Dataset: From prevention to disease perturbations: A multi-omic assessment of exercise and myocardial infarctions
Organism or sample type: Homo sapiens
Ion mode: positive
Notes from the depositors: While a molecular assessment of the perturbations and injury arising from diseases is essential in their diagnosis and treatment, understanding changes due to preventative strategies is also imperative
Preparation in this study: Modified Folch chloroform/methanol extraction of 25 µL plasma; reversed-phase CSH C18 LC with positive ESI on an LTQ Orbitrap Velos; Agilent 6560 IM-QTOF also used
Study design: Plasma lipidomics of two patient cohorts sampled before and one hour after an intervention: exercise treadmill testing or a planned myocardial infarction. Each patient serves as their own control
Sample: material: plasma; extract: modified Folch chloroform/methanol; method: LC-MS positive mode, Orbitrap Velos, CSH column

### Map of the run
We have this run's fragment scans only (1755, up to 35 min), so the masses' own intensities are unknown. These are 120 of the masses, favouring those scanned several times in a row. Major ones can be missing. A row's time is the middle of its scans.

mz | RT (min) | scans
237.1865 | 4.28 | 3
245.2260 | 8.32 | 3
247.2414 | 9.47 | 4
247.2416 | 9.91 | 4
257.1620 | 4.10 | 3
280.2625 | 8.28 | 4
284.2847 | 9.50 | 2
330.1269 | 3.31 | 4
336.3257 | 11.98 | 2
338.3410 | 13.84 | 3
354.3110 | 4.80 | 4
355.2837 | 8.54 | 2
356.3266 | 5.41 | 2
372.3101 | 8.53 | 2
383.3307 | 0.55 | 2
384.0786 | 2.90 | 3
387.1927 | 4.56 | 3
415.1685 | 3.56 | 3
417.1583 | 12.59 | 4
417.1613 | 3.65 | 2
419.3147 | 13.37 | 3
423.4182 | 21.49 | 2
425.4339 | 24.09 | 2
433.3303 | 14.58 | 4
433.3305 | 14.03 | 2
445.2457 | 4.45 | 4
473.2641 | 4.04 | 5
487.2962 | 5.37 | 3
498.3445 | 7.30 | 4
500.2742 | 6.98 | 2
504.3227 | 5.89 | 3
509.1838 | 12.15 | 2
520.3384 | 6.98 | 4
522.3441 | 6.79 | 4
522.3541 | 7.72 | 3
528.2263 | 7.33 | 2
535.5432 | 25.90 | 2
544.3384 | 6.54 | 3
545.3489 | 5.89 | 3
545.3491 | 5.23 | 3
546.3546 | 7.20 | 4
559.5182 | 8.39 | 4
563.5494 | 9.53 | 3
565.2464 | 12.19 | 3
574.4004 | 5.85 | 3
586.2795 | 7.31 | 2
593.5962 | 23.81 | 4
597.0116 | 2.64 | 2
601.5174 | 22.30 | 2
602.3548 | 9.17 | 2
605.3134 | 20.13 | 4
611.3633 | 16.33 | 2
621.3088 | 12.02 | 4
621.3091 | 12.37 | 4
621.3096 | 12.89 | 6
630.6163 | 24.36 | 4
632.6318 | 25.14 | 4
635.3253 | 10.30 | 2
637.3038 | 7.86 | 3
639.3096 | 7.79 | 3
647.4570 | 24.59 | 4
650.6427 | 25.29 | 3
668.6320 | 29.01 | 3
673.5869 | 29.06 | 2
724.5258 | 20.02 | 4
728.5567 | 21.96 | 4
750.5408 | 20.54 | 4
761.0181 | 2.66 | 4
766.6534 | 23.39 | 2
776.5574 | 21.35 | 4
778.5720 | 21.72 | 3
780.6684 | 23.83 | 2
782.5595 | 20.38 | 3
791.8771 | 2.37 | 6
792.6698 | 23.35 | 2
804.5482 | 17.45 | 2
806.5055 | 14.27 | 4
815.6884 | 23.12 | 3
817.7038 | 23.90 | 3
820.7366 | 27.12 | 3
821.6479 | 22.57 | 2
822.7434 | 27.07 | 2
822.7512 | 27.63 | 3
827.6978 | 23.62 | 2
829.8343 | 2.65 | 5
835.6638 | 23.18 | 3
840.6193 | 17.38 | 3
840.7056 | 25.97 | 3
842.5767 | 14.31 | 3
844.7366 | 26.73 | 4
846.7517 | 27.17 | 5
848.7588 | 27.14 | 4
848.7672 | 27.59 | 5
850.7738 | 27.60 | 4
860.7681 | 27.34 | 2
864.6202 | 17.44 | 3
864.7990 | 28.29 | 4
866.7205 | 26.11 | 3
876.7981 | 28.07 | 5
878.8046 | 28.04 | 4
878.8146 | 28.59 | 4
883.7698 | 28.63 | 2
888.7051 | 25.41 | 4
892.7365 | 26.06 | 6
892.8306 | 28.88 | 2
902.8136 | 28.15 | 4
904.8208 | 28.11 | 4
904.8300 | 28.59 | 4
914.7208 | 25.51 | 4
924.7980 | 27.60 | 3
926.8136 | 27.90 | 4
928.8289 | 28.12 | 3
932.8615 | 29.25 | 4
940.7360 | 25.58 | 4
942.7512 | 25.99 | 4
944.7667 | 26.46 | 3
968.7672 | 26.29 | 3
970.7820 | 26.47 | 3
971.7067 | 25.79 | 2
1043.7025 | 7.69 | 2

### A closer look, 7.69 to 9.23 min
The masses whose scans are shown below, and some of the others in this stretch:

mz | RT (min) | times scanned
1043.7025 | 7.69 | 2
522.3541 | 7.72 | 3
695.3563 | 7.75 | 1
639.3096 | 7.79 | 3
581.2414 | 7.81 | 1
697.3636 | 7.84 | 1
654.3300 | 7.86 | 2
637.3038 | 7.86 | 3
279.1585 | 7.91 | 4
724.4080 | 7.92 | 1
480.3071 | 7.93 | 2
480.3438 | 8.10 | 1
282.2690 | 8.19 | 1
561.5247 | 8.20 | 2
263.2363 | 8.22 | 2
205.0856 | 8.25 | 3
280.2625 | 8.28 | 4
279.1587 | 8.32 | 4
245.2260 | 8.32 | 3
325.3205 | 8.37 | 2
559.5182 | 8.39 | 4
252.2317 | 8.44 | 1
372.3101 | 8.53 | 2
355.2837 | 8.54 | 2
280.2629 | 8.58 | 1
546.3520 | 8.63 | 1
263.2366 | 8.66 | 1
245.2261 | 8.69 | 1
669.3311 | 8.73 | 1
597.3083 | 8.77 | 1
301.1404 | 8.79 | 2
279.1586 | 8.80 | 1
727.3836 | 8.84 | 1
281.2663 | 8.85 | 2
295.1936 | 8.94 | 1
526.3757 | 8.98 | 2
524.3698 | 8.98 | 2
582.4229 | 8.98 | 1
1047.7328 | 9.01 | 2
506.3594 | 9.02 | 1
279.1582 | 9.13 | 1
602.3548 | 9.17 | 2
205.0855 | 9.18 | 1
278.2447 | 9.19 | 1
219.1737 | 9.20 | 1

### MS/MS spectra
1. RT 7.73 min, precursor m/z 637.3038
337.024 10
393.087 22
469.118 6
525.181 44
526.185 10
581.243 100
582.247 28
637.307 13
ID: Best ion formula, uncertain: C33H51O8P2+.
Peak assignments:
637.307 precursor
581.243 C29H43O8P2+ (C4H8 lost)
525.181 C25H35O8P2+
469.118 C21H27O8P2+
393.087 C15H23O8P2+
337.024 C11H15O8P2+
Ranked candidates for C33H50O8P2 [M+H]+:
CC(C)(C)c1ccc(OP2(=O)OCC3(CO2)COP(=O)(Oc2ccc(C(C)(C)C)cc2C(C)(C)C)OC3)c(C(C)(C)C)c1: 0.47
something else: 0.53

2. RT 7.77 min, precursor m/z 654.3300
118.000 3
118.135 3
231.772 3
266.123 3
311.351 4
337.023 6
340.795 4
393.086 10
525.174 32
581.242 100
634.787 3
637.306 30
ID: Best ion formula, uncertain: C33H54NO8P2+. This spectrum alone may not be enough to confirm it.
Peak assignments:
637.306 C33H51O8P2+ (NH3 lost)
581.242 C29H43O8P2+ (C4H11N lost)
393.086 C15H23O8P2+
337.023 C11H15O8P2+
Ranked candidates for C33H50O8P2 [M+NH4]+:
CC(C)(C)c1ccc(OP2(=O)OCC3(CO2)COP(=O)(Oc2ccc(C(C)(C)C)cc2C(C)(C)C)OC3)c(C(C)(C)C)c1: 0.34
something else: 0.66

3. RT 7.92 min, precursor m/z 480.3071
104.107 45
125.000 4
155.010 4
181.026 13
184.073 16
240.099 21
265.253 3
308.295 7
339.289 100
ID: The ion is C23H47NO7P+. Class: Glycerophospholipids.
Peak assignments:
339.289 C21H39O3+
308.295 C20H38NO+
240.099 C8H19NO5P+
184.073 C5H15NO4P+
181.026 C5H10O5P+
155.010 C3H8O5P+
104.107 C5H14NO+

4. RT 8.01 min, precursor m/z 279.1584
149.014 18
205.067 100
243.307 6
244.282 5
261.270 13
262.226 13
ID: The ion is C16H23O4+. A better scan would help confirm this. Much of the strong signal is not assigned to this ion.

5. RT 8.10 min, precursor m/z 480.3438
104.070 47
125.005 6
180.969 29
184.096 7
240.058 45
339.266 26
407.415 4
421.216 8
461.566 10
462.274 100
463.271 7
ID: Best ion formula, uncertain: C24H51NO6P+. A better scan would help confirm this.

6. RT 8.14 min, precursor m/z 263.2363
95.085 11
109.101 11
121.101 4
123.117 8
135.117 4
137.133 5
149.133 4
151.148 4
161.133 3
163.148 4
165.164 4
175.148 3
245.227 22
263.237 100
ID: The ion is C18H31O+. Class: Fatty Acyls. Possibly formed in the source.
Peak assignments:
263.237 precursor
245.227 C18H29+ (H2O lost)
175.148 C13H19+ (C5H12O lost)
165.164 C12H21+ (C6H10O lost)
163.148 C12H19+
161.133 C12H17+
151.148 C11H19+
149.133 C11H17+
137.133 C10H17+
135.117 C10H15+
123.117 C9H15+
121.101 C9H13+
109.101 C8H13+
95.085 C7H11+

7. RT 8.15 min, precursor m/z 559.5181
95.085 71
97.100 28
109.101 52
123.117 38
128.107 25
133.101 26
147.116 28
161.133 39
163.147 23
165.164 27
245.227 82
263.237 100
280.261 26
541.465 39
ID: The ion is C36H67N2O2+.
Peak assignments:
263.237 C18H31O+
245.227 C18H29+
165.164 C12H21+
163.147 C12H19+
161.133 C12H17+
147.116 C11H15+
133.101 C10H13+
128.107 C7H14NO+
123.117 C9H15+
109.101 C8H13+
97.100 C7H13+
95.085 C7H11+

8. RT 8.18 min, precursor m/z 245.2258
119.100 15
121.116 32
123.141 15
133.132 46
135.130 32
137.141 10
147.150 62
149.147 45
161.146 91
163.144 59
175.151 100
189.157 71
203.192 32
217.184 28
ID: Best ion formula, uncertain: C18H29+. Possibly formed in the source. Much of the strong signal is not assigned to this ion.

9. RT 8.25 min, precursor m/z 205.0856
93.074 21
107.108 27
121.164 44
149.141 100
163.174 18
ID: The ion is C12H13O3+. A better scan would help confirm this. Much of the strong signal is not assigned to this ion.

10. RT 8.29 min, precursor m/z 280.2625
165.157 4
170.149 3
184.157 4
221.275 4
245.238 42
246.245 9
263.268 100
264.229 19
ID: The ion is C18H34NO+. A better scan would help confirm this. Much of the strong signal is not assigned to this ion.

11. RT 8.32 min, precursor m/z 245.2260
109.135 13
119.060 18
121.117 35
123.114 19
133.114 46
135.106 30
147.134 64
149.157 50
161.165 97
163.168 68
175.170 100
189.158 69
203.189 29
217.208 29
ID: Best ion formula, uncertain: C18H29+. Possibly formed in the source. Much of the strong signal is not assigned to this ion.

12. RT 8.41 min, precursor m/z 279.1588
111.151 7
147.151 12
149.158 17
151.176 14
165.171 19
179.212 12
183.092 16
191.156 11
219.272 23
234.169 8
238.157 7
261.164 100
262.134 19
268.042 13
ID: Best ion formula, uncertain: C16H23O4+. A better scan would help confirm this. Much of the strong signal is not assigned to this ion.

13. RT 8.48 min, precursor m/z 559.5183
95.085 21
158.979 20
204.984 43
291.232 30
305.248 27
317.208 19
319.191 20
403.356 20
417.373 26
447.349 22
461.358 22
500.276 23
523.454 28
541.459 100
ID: Best ion formula, uncertain: C36H67N2O2+. A better scan would help confirm this.

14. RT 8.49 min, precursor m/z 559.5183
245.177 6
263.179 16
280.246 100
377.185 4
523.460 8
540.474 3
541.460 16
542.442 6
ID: Best ion formula, uncertain: C36H67N2O2+. A better scan would help confirm this. Much of the strong signal is not assigned to this ion.

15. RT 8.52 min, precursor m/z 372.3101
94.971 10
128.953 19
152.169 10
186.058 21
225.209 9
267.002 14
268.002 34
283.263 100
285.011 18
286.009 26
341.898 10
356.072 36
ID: The ion is C21H42NO4+. A better scan would help confirm this.

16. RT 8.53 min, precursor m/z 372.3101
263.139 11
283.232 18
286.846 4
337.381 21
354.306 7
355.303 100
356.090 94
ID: Best ion formula, uncertain: C21H42NO4+. A better scan would help confirm this. Much of the strong signal is not assigned to this ion.

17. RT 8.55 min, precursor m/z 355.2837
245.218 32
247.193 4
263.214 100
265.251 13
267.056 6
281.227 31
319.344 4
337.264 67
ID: The ion is C21H39O4+. A better scan would help confirm this. Much of the strong signal is not assigned to this ion.

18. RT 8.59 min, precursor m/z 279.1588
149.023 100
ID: Likely formula C16H22O4 ([M+H]+, ion C16H23O4+). Class: Benzene and substituted derivatives.
Peak assignments:
149.023 C8H5O3+

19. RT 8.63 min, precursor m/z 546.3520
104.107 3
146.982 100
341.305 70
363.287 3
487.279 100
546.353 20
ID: Likely the lipid LPC 18:0 (C26H54NO7P, [M+Na]+).
Peak assignments:
546.353 precursor
487.279 C23H45NaO7P+ (C3H9N lost)
341.305 C21H41O3+
146.982 C2H5NaO4P+

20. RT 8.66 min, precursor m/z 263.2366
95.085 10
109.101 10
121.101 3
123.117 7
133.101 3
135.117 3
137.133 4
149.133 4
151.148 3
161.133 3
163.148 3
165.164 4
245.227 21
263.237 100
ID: The ion is C18H31O+.
Peak assignments:
263.237 precursor
245.227 C18H29+ (H2O lost)
165.164 C12H21+ (C6H10O lost)
163.148 C12H19+
161.133 C12H17+
151.148 C11H19+
149.133 C11H17+
137.133 C10H17+
135.117 C10H15+
133.101 C10H13+
123.117 C9H15+
121.101 C9H13+
109.101 C8H13+
95.085 C7H11+

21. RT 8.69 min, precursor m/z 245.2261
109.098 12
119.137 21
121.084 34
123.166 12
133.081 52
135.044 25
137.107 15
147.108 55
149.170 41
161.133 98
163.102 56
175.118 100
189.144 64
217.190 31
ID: Best ion formula, uncertain: C18H29+. Possibly formed in the source. Much of the strong signal is not assigned to this ion.

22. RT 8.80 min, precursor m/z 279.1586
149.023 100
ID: Likely formula C16H22O4 ([M+H]+, ion C16H23O4+). Class: Benzene and substituted derivatives.
Peak assignments:
149.023 C8H5O3+

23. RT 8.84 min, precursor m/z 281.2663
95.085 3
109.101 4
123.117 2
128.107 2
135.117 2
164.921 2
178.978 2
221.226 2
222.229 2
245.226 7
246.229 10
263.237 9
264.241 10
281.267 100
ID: The ion is C18H34NO+. What was isolated is the M+1 isotope of that ion.

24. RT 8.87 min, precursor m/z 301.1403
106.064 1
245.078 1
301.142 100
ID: Likely formula C16H22O4 ([M+Na]+, ion C16H22NaO4+). Class: Benzene and substituted derivatives. Another ion of the same compound would help confirm this.
Peak assignments:
301.142 precursor
245.078 C12H14NaO4+ (C4H8 lost)

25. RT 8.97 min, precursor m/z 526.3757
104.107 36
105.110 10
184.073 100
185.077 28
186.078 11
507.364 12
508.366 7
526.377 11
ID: Best ion formula, uncertain: C26H55NO7P+. What was isolated is the M+2 isotope of that ion.

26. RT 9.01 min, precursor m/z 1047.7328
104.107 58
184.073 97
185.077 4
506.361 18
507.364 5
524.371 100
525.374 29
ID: The ion is C52H109N2O14P2+. Class: Glycerophospholipids.
Peak assignments:
506.361 C26H53NO6P+
184.073 C5H15NO4P+
104.107 C5H14NO+

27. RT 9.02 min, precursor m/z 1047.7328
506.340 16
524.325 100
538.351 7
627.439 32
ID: Best ion formula, uncertain: C52H109N2O14P2+. Much of the strong signal is not assigned to this ion.

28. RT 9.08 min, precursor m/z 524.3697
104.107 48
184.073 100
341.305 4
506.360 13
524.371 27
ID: LPC 18:0, C26H54NO7P, [M+H]+; lysophosphatidylcholine by its class-specific fragments.
Peak assignments:
524.371 precursor
506.360 C26H53NO6P+ (H2O lost)
184.073 C5H15NO4P+
104.107 C5H14NO+

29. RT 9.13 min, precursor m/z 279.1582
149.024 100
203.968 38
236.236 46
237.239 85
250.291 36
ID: Likely formula C16H22O4 ([M+H]+, ion C16H23O4+).

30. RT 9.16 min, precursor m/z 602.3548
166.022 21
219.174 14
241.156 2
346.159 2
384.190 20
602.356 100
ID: [M+Na]+ of C34H49N3O5, probably Cn1c(=O)n(Cc2cc(C(C)(C)C)c(O)c(C(C)(C)C)c2)c(=O)n(Cc2cc(C(C)(C)C)c(O)c(C(C)(C)C)c2)c1=O.
Peak assignments:
602.356 precursor
384.190 C19H27N3NaO4+
241.156 C15H22NaO+
219.174 C15H23O+ (piece *Cc1cc(C(C)(C)C)c(O)c(C(C)(C)C)c1)
166.022 C4H5N3NaO3+
Ranked candidates for C34H49N3O5 [M+Na]+:
Cn1c(=O)n(Cc2cc(C(C)(C)C)c(O)c(C(C)(C)C)c2)c(=O)n(Cc2cc(C(C)(C)C)c(O)c(C(C)(C)C)c2)c1=O: 0.77
something else: 0.23

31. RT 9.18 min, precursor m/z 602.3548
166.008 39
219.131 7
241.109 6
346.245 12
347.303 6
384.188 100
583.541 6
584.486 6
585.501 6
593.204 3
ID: [M+Na]+ of C34H49N3O5, probably Cn1c(=O)n(Cc2cc(C(C)(C)C)c(O)c(C(C)(C)C)c2)c(=O)n(Cc2cc(C(C)(C)C)c(O)c(C(C)(C)C)c2)c1=O. Class: Benzene and substituted derivatives. A better scan would help confirm this.
Peak assignments:
384.188 C19H27N3NaO4+
347.303 C20H40N2NaO+
346.245 C18H33N3NaO2+
Ranked candidates for C34H49N3O5 [M+Na]+:
Cn1c(=O)n(Cc2cc(C(C)(C)C)c(O)c(C(C)(C)C)c2)c(=O)n(Cc2cc(C(C)(C)C)c(O)c(C(C)(C)C)c2)c1=O: 0.73
something else: 0.27

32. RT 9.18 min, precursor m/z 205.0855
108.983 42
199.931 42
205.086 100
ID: Best ion formula, uncertain: C12H13O3+. A better scan would help confirm this.

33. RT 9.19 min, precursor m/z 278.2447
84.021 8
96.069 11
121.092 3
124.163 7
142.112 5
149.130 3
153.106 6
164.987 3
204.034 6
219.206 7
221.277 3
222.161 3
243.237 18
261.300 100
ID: Best ion formula, uncertain: C16H33NNaO+. Another ion of the same compound would help confirm this. Much of the strong signal is not assigned to this ion.

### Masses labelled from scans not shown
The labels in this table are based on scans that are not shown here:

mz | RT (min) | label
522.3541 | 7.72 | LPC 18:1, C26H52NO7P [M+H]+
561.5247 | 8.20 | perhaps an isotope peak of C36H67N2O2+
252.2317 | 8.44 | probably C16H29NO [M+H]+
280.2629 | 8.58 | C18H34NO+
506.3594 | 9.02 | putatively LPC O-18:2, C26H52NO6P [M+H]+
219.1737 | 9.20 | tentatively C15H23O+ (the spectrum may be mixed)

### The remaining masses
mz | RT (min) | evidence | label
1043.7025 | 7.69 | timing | probably [2M+H]+ of the molecule that gives 522.3541 (LPC 18:1)
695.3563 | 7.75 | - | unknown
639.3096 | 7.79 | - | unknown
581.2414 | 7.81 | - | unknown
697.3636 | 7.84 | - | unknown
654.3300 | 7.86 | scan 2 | tentatively C33H54NO8P2+
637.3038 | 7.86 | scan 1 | tentatively C33H51O8P2+
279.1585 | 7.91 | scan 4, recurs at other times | probably C16H23O4+ (the spectrum may be mixed) (perhaps background, or a peak's tail)
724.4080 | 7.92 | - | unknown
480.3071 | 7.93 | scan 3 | C23H47NO7P+
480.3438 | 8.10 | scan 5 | tentatively C24H51NO6P+
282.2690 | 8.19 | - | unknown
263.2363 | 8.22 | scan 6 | C18H31O+
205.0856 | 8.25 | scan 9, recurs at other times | probably C12H13O3+ (the spectrum may be mixed) (perhaps background, or a peak's tail)
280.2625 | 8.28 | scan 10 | probably C18H34NO+ (the spectrum may be mixed)
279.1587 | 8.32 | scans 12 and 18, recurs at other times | probably C16H22O4 [M+H]+ (perhaps background, or a peak's tail)
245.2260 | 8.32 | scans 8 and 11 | tentatively C18H29+ (the spectrum may be mixed)
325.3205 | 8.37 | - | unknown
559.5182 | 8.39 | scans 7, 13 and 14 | C36H67N2O2+
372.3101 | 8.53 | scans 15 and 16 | probably C21H42NO4+
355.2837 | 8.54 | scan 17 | probably C21H39O4+ (the spectrum may be mixed)
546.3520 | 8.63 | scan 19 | likely LPC 18:0, C26H54NO7P [M+Na]+
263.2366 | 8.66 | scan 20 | C18H31O+
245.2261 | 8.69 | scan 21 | tentatively C18H29+ (the spectrum may be mixed)
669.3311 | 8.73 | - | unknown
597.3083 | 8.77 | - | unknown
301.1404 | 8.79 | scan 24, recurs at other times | probably C16H22O4 [M+Na]+ (perhaps background, or a peak's tail)
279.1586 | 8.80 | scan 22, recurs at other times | probably C16H22O4 [M+H]+ (perhaps background, or a peak's tail)
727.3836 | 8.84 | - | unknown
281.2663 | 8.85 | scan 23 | perhaps an isotope peak of C18H34NO+
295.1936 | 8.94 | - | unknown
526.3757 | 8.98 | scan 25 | perhaps an isotope peak of C26H55NO7P+
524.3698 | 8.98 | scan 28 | LPC 18:0, C26H54NO7P [M+H]+
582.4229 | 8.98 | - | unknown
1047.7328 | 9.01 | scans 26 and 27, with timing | probably [2M+H]+ of the molecule that gives 524.3698 (LPC 18:0)
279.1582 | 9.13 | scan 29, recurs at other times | probably C16H22O4 [M+H]+ (perhaps background, or a peak's tail)
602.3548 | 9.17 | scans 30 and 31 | likely Cn1c(=O)n(Cc2cc(C(C)(C)C)c(O)c(C(C)(C)C)c2)c(=O)n(Cc2cc(C(C)(C)C)c(O)c(C(C)(C)C)c2)c1=O, C34H49N3O5 [M+Na]+, usually a lab contaminant
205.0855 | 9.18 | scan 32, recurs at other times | tentatively C12H13O3+ (perhaps background, or a peak's tail)
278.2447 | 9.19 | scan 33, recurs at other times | tentatively C16H33NNaO+ (the spectrum may be mixed) (perhaps background, or a peak's tail)

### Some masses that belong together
- At 7.72 min, 2 masses probably come from one molecule, LPC 18:1 (C26H52NO7P): 522.3541 [M+H]+ and 1043.7025 [2M+H]+.
- At 8.98 min, 2 masses probably come from one molecule, LPC 18:0 (C26H54NO7P): 524.3698 [M+H]+ and 1047.7328 [2M+H]+.